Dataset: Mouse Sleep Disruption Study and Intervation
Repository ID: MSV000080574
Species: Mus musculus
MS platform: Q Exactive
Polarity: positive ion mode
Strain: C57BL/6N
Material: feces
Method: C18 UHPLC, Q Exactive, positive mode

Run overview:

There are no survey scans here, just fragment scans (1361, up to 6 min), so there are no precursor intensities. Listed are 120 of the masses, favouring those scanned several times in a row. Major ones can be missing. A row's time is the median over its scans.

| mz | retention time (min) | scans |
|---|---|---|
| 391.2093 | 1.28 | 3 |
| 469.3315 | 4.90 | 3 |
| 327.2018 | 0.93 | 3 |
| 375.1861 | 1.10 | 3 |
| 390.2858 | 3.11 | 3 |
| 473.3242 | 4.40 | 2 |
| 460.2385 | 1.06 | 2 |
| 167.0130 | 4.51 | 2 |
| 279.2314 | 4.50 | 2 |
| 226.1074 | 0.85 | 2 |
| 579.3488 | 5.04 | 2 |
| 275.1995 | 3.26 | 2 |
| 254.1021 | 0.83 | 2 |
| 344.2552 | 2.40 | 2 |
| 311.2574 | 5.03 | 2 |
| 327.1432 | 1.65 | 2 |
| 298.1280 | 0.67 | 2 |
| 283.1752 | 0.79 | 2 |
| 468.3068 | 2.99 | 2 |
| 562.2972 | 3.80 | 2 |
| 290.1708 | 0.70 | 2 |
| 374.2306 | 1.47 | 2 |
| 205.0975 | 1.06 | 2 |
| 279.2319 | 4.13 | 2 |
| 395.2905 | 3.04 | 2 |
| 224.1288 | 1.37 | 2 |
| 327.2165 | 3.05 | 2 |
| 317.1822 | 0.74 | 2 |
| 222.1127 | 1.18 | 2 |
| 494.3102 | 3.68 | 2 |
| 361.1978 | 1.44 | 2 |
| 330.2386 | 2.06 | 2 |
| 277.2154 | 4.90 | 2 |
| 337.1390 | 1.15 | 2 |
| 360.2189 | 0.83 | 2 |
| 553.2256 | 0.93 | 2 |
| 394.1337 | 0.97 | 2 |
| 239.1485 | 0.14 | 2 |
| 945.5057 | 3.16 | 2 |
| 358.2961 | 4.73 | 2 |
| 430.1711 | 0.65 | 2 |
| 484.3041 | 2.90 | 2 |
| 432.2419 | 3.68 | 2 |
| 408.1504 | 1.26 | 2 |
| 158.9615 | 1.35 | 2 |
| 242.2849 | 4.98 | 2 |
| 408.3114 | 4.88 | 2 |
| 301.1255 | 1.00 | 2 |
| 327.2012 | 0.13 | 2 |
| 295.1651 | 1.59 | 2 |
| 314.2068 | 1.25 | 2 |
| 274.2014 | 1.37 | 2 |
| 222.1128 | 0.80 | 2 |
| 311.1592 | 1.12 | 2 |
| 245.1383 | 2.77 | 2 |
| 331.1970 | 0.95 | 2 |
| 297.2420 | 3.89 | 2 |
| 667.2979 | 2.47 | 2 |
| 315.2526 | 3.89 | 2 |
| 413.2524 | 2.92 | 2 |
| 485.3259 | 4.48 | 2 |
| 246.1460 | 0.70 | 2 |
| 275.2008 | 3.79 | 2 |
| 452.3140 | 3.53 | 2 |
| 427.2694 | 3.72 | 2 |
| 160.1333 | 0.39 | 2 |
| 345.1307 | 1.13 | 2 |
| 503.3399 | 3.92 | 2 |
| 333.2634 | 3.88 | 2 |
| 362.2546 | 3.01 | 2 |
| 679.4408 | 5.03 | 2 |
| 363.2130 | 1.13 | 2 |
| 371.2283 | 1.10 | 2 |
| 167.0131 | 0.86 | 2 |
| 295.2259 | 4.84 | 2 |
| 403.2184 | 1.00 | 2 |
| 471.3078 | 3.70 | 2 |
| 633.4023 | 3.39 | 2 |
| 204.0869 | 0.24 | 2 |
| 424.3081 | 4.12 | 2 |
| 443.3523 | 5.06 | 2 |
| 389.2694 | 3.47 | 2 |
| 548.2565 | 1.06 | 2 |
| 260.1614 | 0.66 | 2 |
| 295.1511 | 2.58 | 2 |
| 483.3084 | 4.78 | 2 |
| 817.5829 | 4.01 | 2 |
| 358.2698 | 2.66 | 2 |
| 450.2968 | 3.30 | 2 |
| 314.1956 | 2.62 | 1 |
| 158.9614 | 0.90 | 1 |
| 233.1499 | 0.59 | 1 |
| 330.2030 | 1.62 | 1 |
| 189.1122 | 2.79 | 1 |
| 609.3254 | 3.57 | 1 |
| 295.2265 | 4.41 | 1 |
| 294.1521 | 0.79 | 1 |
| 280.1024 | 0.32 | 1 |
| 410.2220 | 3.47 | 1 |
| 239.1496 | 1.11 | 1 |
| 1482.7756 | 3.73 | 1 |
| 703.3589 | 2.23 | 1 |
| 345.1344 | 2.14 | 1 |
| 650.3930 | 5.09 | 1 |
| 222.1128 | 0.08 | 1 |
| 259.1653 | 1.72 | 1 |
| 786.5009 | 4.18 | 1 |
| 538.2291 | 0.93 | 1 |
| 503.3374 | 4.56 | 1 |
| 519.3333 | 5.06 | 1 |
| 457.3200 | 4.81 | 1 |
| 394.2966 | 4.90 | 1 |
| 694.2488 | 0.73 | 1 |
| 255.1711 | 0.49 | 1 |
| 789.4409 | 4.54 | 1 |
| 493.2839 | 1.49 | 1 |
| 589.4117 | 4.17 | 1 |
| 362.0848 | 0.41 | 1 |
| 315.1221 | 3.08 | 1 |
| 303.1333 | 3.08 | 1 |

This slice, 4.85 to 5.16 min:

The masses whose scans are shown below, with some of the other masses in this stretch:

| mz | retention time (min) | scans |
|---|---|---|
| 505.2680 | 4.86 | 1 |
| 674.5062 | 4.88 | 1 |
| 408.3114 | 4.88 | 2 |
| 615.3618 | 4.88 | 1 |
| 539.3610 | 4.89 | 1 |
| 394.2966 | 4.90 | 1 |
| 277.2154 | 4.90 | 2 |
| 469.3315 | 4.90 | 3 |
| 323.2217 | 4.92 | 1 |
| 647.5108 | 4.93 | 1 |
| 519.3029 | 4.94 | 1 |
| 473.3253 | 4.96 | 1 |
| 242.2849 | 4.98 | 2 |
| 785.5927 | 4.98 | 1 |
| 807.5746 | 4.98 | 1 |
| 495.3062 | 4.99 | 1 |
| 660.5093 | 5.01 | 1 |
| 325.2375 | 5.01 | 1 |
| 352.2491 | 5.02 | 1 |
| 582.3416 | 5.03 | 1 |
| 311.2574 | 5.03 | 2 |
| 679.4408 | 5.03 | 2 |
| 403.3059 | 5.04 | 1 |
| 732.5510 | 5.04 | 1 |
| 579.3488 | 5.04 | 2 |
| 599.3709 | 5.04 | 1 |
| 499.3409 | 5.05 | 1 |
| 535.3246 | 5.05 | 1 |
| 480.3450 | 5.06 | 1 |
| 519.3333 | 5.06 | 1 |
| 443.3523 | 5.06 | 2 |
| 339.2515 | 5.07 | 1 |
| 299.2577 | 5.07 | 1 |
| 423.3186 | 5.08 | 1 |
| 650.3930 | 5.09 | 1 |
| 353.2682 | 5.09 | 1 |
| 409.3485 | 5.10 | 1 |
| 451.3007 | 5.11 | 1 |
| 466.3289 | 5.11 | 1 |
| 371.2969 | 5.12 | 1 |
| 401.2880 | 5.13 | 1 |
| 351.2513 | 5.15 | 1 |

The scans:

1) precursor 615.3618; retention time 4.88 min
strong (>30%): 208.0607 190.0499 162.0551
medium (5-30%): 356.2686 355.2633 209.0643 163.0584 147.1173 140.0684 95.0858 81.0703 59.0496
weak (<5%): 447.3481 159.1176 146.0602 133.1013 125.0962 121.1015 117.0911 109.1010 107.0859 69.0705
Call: Best ion formula, uncertain: C34H51N2O8+. Confidence 0.65. Class: Steroids and steroid derivatives.
Peaks: 59.0496 C3H7O+ | 81.0703 C6H9+ | 95.0858 C7H11+ | 147.1173 C11H15+ | 162.0551 C9H8NO2+ | 190.0499 C10H8NO3+ | 208.0607 C10H10NO4+ | 355.2633 C24H35O2+

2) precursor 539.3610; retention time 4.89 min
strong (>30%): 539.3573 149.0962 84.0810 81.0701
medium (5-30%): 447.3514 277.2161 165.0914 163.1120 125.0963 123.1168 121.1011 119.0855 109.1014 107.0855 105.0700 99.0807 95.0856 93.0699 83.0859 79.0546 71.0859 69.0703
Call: Small ions: 123.1168 C9H15+, 121.1011 C9H13+, 119.0855 C9H11+, 109.1014 C8H13+, 107.0855 C8H11+, 105.0700 C8H9+, 95.0856 C7H11+, 93.0699 C7H9+, 84.0810 C5H10N+, 83.0859 C6H11+, 81.0701 C6H9+, 79.0546 C6H7+, 71.0859 C5H11+, 69.0703 C5H9+.

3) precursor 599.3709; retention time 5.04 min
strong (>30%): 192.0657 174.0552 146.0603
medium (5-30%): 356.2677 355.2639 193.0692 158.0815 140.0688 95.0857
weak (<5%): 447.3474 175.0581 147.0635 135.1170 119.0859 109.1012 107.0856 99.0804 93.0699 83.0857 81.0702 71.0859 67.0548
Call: Best ion formula, uncertain: C34H51N2O7+. Confidence 0.56.
Structure candidates for C34H47NO7 [M+NH4]+, most likely first: 0.17 CC(CCC(=O)O)C1CCC2C3C(O)CC4CC(OC(=O)CC5C(=O)Nc6ccccc65)CCC4(C)C3CC(O)C12C (in silico) | 0.83 something else
Peaks: 81.0702 C6H9+ | 95.0857 C7H11+ | 146.0603 C9H8NO+ | 158.0815 C7H12NO3+ | 174.0552 C10H8NO2+ | 192.0657 C10H10NO3+ | 355.2639 C24H35O2+

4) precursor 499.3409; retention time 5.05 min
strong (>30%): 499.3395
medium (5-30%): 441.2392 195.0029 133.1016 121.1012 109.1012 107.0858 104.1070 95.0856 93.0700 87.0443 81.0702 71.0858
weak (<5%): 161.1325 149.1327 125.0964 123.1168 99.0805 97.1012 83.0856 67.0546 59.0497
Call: Small ions: 161.1325 C12H17+, 149.1327 C11H17+, 133.1016 C10H13+, 123.1168 C9H15+, 121.1012 C9H13+, 109.1012 C8H13+, 107.0858 C8H11+, 104.1070 C5H14NO+, 97.1012 C7H13+, 95.0856 C7H11+, 93.0700 C7H9+, 87.0443 C4H7O2+, 83.0856 C6H11+, 81.0702 C6H9+, 71.0858 C5H11+, 67.0546 C5H7+, 59.0497 C3H7O+.

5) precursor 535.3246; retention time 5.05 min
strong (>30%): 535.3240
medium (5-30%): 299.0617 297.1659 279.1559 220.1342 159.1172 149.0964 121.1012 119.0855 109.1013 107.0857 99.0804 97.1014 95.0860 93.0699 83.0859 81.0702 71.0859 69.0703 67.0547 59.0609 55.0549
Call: Small ions: 159.1172 C12H15+, 121.1012 C9H13+, 119.0855 C9H11+, 109.1013 C8H13+, 107.0857 C8H11+, 97.1014 C7H13+, 95.0860 C7H11+, 93.0699 C7H9+, 83.0859 C6H11+, 81.0702 C6H9+, 71.0859 C5H11+, 69.0703 C5H9+, 67.0547 C5H7+, 59.0609 C2H7N2+, 55.0549 C4H7+.

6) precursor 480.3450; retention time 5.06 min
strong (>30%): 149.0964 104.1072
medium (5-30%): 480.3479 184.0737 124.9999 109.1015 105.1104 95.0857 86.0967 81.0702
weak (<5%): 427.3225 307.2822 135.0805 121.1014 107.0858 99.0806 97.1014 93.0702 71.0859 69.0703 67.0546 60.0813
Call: Likely the lipid LPC O-16:1 (C24H50NO6P, [M+H]+). Confidence 0.74.
Peaks: 81.0702 C6H9+ | 86.0967 C5H12N+ | 95.0857 C7H11+ | 104.1072 C5H14NO+ | 109.1015 C8H13+ | 124.9999 C2H6O4P+ | 149.0964 C10H13O+ | 184.0737 C5H15NO4P+ | 480.3479 C24H51NO6P+ precursor

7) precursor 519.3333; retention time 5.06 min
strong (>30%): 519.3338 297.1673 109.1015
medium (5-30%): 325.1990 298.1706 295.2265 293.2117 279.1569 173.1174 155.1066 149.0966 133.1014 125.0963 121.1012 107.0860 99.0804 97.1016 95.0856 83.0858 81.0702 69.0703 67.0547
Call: Best ion formula, uncertain: C30H47O7+. This ion alone may not settle the call. Confidence 0.72.
Peaks: 67.0547 C5H7+ | 69.0703 C5H9+ | 81.0702 C6H9+ | 83.0858 C6H11+ | 95.0856 C7H11+ | 97.1016 C7H13+ | 99.0804 C6H11O+ | 107.0860 C8H11+ | 109.1015 C8H13+ | 121.1012 C9H13+ | 125.0963 C8H13O+ | 133.1014 C10H13+ | 149.0966 C10H13O+ | 155.1066 C9H15O2+ | 173.1174 C9H17O3+ | 293.2117 C18H29O3+ | 295.2265 C18H31O3+ | 519.3338 C30H47O7+ precursor

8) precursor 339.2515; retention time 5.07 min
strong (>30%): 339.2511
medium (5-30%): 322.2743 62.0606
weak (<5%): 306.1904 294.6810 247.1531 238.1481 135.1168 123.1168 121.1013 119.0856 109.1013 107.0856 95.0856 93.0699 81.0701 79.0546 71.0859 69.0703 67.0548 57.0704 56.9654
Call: Composition C18H36NaO4+; not identified further. Confidence 0.96.
Peaks: 57.0704 C4H9+ | 67.0548 C5H7+ | 69.0703 C5H9+ | 71.0859 C5H11+ | 79.0546 C6H7+ | 81.0701 C6H9+ | 93.0699 C7H9+ | 95.0856 C7H11+ | 107.0856 C8H11+ | 109.1013 C8H13+ | 119.0856 C9H11+ | 121.1013 C9H13+ | 123.1168 C9H15+ | 135.1168 C10H15+ | 339.2511 C18H36NaO4+ precursor

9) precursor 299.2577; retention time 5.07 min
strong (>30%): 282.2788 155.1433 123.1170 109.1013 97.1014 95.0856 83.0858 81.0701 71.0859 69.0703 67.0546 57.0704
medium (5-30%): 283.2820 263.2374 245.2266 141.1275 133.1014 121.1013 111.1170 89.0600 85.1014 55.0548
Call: C18H35O3+; most likely C18H34O3 as [M+H]+. No structure assigned. Confidence 0.83. Class: Fatty Acyls.
Structure candidates for C18H34O3 [M+H]+, most likely first: 0.46 9-Oxooctadecanoic acid, CCCCCCCCCC(=O)CCCCCCCC(=O)O | 0.05 10-Oxooctadecanoic acid, CCCCCCCCC(=O)CCCCCCCCC(=O)O | 0.04 FA 18:1+1O, CCCCCCCCC1OC1CCCCCCCC(=O)O | 0.45 something else
Peaks: 55.0548 C4H7+ | 57.0704 C4H9+ | 67.0546 C5H7+ | 69.0703 C5H9+ | 71.0859 C5H11+ | 81.0701 C6H9+ | 83.0858 C6H11+ | 85.1014 C6H13+ | 95.0856 C7H11+ | 97.1014 C7H13+ | 109.1013 C8H13+ loss of C10H22O3 | 111.1170 C8H15+ loss of C10H20O3 | 121.1013 C9H13+ | 123.1170 C9H15+ loss of C9H20O3 | 133.1014 C10H13+ | 141.1275 C9H17O+ loss of C9H18O2 | 155.1433 C10H19O+ loss of C8H16O2 | 245.2266 C18H29+ loss of 3 H2O | 263.2374 C18H31O+ loss of 2 H2O

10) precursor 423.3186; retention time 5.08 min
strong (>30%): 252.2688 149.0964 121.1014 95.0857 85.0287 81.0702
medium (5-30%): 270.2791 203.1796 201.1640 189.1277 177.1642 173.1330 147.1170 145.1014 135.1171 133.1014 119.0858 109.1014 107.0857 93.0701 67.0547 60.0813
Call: Small ions: 173.1330 C13H17+, 147.1170 C11H15+, 145.1014 C11H13+, 135.1171 C10H15+, 133.1014 C10H13+, 121.1014 C9H13+, 119.0858 C9H11+, 109.1014 C8H13+, 107.0857 C8H11+, 95.0857 C7H11+, 93.0701 C7H9+, 85.0287 C4H5O2+, 81.0702 C6H9+, 67.0547 C5H7+, 60.0813 C3H10N+.

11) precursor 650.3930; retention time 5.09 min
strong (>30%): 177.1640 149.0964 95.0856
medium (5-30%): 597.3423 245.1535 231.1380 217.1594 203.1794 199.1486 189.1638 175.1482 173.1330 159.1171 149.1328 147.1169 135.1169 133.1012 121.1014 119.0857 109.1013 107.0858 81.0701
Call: C35H56NO10+; most likely C35H52O10 as [M+NH4]+. No structure assigned. Confidence 0.89.
Peaks: 81.0701 C6H9+ | 95.0856 C7H11+ | 107.0858 C8H11+ | 109.1013 C8H13+ | 119.0857 C9H11+ | 121.1014 C9H13+ | 133.1012 C10H13+ | 135.1169 C10H15+ | 147.1169 C11H15+ | 149.0964 C10H13O+ | 149.1328 C11H17+ | 159.1171 C12H15+ | 173.1330 C13H17+ | 175.1482 C13H19+ | 177.1640 C13H21+ | 189.1638 C14H21+ | 199.1486 C15H19+ | 203.1794 C15H23+ | 217.1594 C15H21O+ | 231.1380 C15H19O2+ | 245.1535 C16H21O2+ | 597.3423 C35H49O8+ loss of 2 H2O + NH3

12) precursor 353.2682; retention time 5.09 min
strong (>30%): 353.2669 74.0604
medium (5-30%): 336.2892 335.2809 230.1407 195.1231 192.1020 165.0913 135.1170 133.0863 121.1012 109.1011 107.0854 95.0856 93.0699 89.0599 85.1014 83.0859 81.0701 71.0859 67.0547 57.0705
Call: Small ions: 135.1170 C10H15+, 133.0863 C6H13O3+, 121.1012 C9H13+, 109.1011 C8H13+, 107.0854 C8H11+, 95.0856 C7H11+, 93.0699 C7H9+, 89.0599 C4H9O2+, 85.1014 C6H13+, 83.0859 C6H11+, 81.0701 C6H9+, 74.0604 C3H8NO+, 71.0859 C5H11+, 67.0547 C5H7+, 57.0705 C4H9+.

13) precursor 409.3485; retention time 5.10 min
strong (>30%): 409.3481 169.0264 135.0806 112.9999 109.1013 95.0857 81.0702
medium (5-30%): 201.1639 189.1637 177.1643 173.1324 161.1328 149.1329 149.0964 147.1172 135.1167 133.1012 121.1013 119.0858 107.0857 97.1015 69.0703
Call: Composition C29H45O+; not identified further. A better scan would help confirm this. Confidence 0.94.
Peaks: 69.0703 C5H9+ | 81.0702 C6H9+ | 95.0857 C7H11+ | 97.1015 C7H13+ | 107.0857 C8H11+ | 109.1013 C8H13+ | 119.0858 C9H11+ | 121.1013 C9H13+ | 133.1012 C10H13+ | 135.0806 C9H11O+ | 135.1167 C10H15+ | 147.1172 C11H15+ | 149.0964 C10H13O+ | 149.1329 C11H17+ | 161.1328 C12H17+ | 173.1324 C13H17+ | 177.1643 C13H21+ | 189.1637 C14H21+ | 201.1639 C15H21+ | 409.3481 C29H45O+ precursor

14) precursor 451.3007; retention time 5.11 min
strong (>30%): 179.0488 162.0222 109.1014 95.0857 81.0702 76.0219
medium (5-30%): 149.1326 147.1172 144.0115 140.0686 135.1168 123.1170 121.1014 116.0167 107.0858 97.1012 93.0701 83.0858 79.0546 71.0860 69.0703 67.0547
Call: C25H43N2O3S+; most likely C25H42N2O3S as [M+H]+. No structure assigned. Confidence 0.78. Class: Carboxylic acids and derivatives.
Structure candidates for C25H42N2O3S [M+H]+, most likely first: 0.47 S-[(2E,6E,10E)-geranylgeranyl]-cysteinylglycine, CC(C)=CCCC(C)=CCCC(C)=CCCC(C)=CCSCC(N)C(=O)NCC(=O)O | 0.53 something else
Peaks: 67.0547 C5H7+ | 69.0703 C5H9+ | 71.0860 C5H11+ | 76.0219 C2H6NS+ | 79.0546 C6H7+ | 81.0702 C6H9+ | 83.0858 C6H11+ | 93.0701 C7H9+ | 95.0857 C7H11+ | 97.1012 C7H13+ | 107.0858 C8H11+ | 109.1014 C8H13+ | 116.0167 C4H6NOS+ | 121.1014 C9H13+ | 123.1170 C9H15+ | 135.1168 C10H15+ | 144.0115 C5H6NO2S+ | 147.1172 C11H15+ | 149.1326 C11H17+ | 162.0222 C5H8NO3S+

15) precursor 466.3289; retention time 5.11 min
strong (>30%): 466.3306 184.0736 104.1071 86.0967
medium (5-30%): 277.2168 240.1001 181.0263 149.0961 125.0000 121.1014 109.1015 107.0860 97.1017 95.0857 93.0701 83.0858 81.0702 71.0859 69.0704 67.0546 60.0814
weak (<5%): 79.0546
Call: A weak lead: LPC O-15:1, C23H48NO6P, [M+H]+. Confidence 0.60.
Peaks: 60.0814 C3H10N+ | 67.0546 C5H7+ | 69.0704 C5H9+ | 71.0859 C5H11+ | 79.0546 C6H7+ | 81.0702 C6H9+ | 83.0858 C6H11+ | 86.0967 C5H12N+ | 93.0701 C7H9+ | 95.0857 C7H11+ | 97.1017 C7H13+ | 104.1071 C5H14NO+ | 107.0860 C8H11+ | 109.1015 C8H13+ | 121.1014 C9H13+ | 125.0000 C2H6O4P+ | 149.0961 C10H13O+ | 181.0263 C5H10O5P+ | 184.0736 C5H15NO4P+ | 240.1001 C8H19NO5P+ | 466.3306 C23H49NO6P+ precursor

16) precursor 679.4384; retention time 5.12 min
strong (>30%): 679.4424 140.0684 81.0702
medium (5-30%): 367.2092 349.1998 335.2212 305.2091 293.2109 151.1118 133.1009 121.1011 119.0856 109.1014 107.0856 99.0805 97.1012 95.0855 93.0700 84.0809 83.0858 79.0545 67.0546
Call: Small ions: 133.1009 C10H13+, 121.1011 C9H13+, 119.0856 C9H11+, 109.1014 C8H13+, 107.0856 C8H11+, 97.1012 C7H13+, 95.0855 C7H11+, 93.0700 C7H9+, 84.0809 C5H10N+, 83.0858 C6H11+, 81.0702 C6H9+, 79.0545 C6H7+, 67.0546 C5H7+.

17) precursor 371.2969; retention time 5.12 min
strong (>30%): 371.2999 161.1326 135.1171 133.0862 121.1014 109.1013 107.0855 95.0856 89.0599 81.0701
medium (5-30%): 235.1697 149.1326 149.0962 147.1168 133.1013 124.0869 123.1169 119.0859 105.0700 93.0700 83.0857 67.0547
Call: C25H39O2+; most likely C25H42O4 as [M+H-2H2O]+. No structure assigned. Confidence 0.81. Class: Steroids and steroid derivatives.
Peaks: 67.0547 C5H7+ | 81.0701 C6H9+ | 83.0857 C6H11+ | 93.0700 C7H9+ | 95.0856 C7H11+ | 105.0700 C8H9+ | 107.0855 C8H11+ | 109.1013 C8H13+ | 119.0859 C9H11+ | 121.1014 C9H13+ | 123.1169 C9H15+ | 133.1013 C10H13+ | 135.1171 C10H15+ | 147.1168 C11H15+ | 149.0962 C10H13O+ | 149.1326 C11H17+ | 161.1326 C12H17+ | 235.1697 C15H23O2+ loss of C10H16

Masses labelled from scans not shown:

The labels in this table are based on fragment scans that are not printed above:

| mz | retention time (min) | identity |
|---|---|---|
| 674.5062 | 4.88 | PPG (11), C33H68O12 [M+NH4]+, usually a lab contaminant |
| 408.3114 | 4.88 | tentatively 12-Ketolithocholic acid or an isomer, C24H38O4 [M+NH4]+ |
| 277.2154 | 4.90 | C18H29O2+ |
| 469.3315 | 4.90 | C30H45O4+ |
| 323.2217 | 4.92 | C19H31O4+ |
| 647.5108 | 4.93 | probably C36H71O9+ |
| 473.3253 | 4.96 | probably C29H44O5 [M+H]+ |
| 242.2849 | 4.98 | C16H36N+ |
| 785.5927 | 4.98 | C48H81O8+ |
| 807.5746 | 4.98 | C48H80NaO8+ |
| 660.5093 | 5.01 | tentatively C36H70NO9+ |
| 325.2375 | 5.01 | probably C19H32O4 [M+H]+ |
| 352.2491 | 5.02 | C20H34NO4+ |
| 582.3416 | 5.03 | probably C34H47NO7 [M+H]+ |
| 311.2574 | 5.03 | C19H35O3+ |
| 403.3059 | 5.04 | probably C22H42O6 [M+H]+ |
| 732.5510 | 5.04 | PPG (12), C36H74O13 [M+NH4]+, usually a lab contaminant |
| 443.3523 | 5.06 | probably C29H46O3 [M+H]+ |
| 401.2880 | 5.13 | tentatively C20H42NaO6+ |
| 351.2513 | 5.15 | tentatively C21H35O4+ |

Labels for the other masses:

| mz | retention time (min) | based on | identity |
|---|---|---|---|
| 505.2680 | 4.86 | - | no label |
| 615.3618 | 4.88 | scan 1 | tentatively C34H51N2O8+ |
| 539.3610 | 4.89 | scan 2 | no label |
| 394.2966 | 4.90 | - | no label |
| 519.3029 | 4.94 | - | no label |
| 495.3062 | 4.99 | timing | probably [M+Na]+ of the molecule that gives 473.3253 (C29H44O5) |
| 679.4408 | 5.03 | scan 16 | no label |
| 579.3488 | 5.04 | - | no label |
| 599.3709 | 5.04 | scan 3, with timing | probably [M+NH4]+ of the molecule that gives 582.3416 (C34H47NO7) |
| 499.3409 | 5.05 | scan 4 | no label |
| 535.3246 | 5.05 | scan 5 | no label |
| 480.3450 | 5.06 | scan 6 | likely LPC O-16:1, C24H50NO6P [M+H]+ |
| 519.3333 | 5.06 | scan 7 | tentatively C30H47O7+ |
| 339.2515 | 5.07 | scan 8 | C18H36NaO4+ |
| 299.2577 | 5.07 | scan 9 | probably C18H34O3 [M+H]+ |
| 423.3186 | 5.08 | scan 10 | no label |
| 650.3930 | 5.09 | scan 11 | probably C35H52O10 [M+NH4]+ |
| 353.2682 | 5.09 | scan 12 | no label |
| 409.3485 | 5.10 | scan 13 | probably C29H45O+ |
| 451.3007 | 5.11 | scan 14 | probably C25H42N2O3S [M+H]+ |
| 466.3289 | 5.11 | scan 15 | tentatively LPC O-15:1, C23H48NO6P [M+H]+ |
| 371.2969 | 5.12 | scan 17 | probably C25H42O4 [M+H-2H2O]+ |

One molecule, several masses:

- At 4.96 min, 2 masses probably come from one molecule, C29H44O5: 473.3253 [M+H]+ and 495.3062 [M+Na]+.
- At 5.03 min, 2 masses probably come from one molecule, C34H47NO7: 582.3416 [M+H]+ and 599.3709 [M+NH4]+.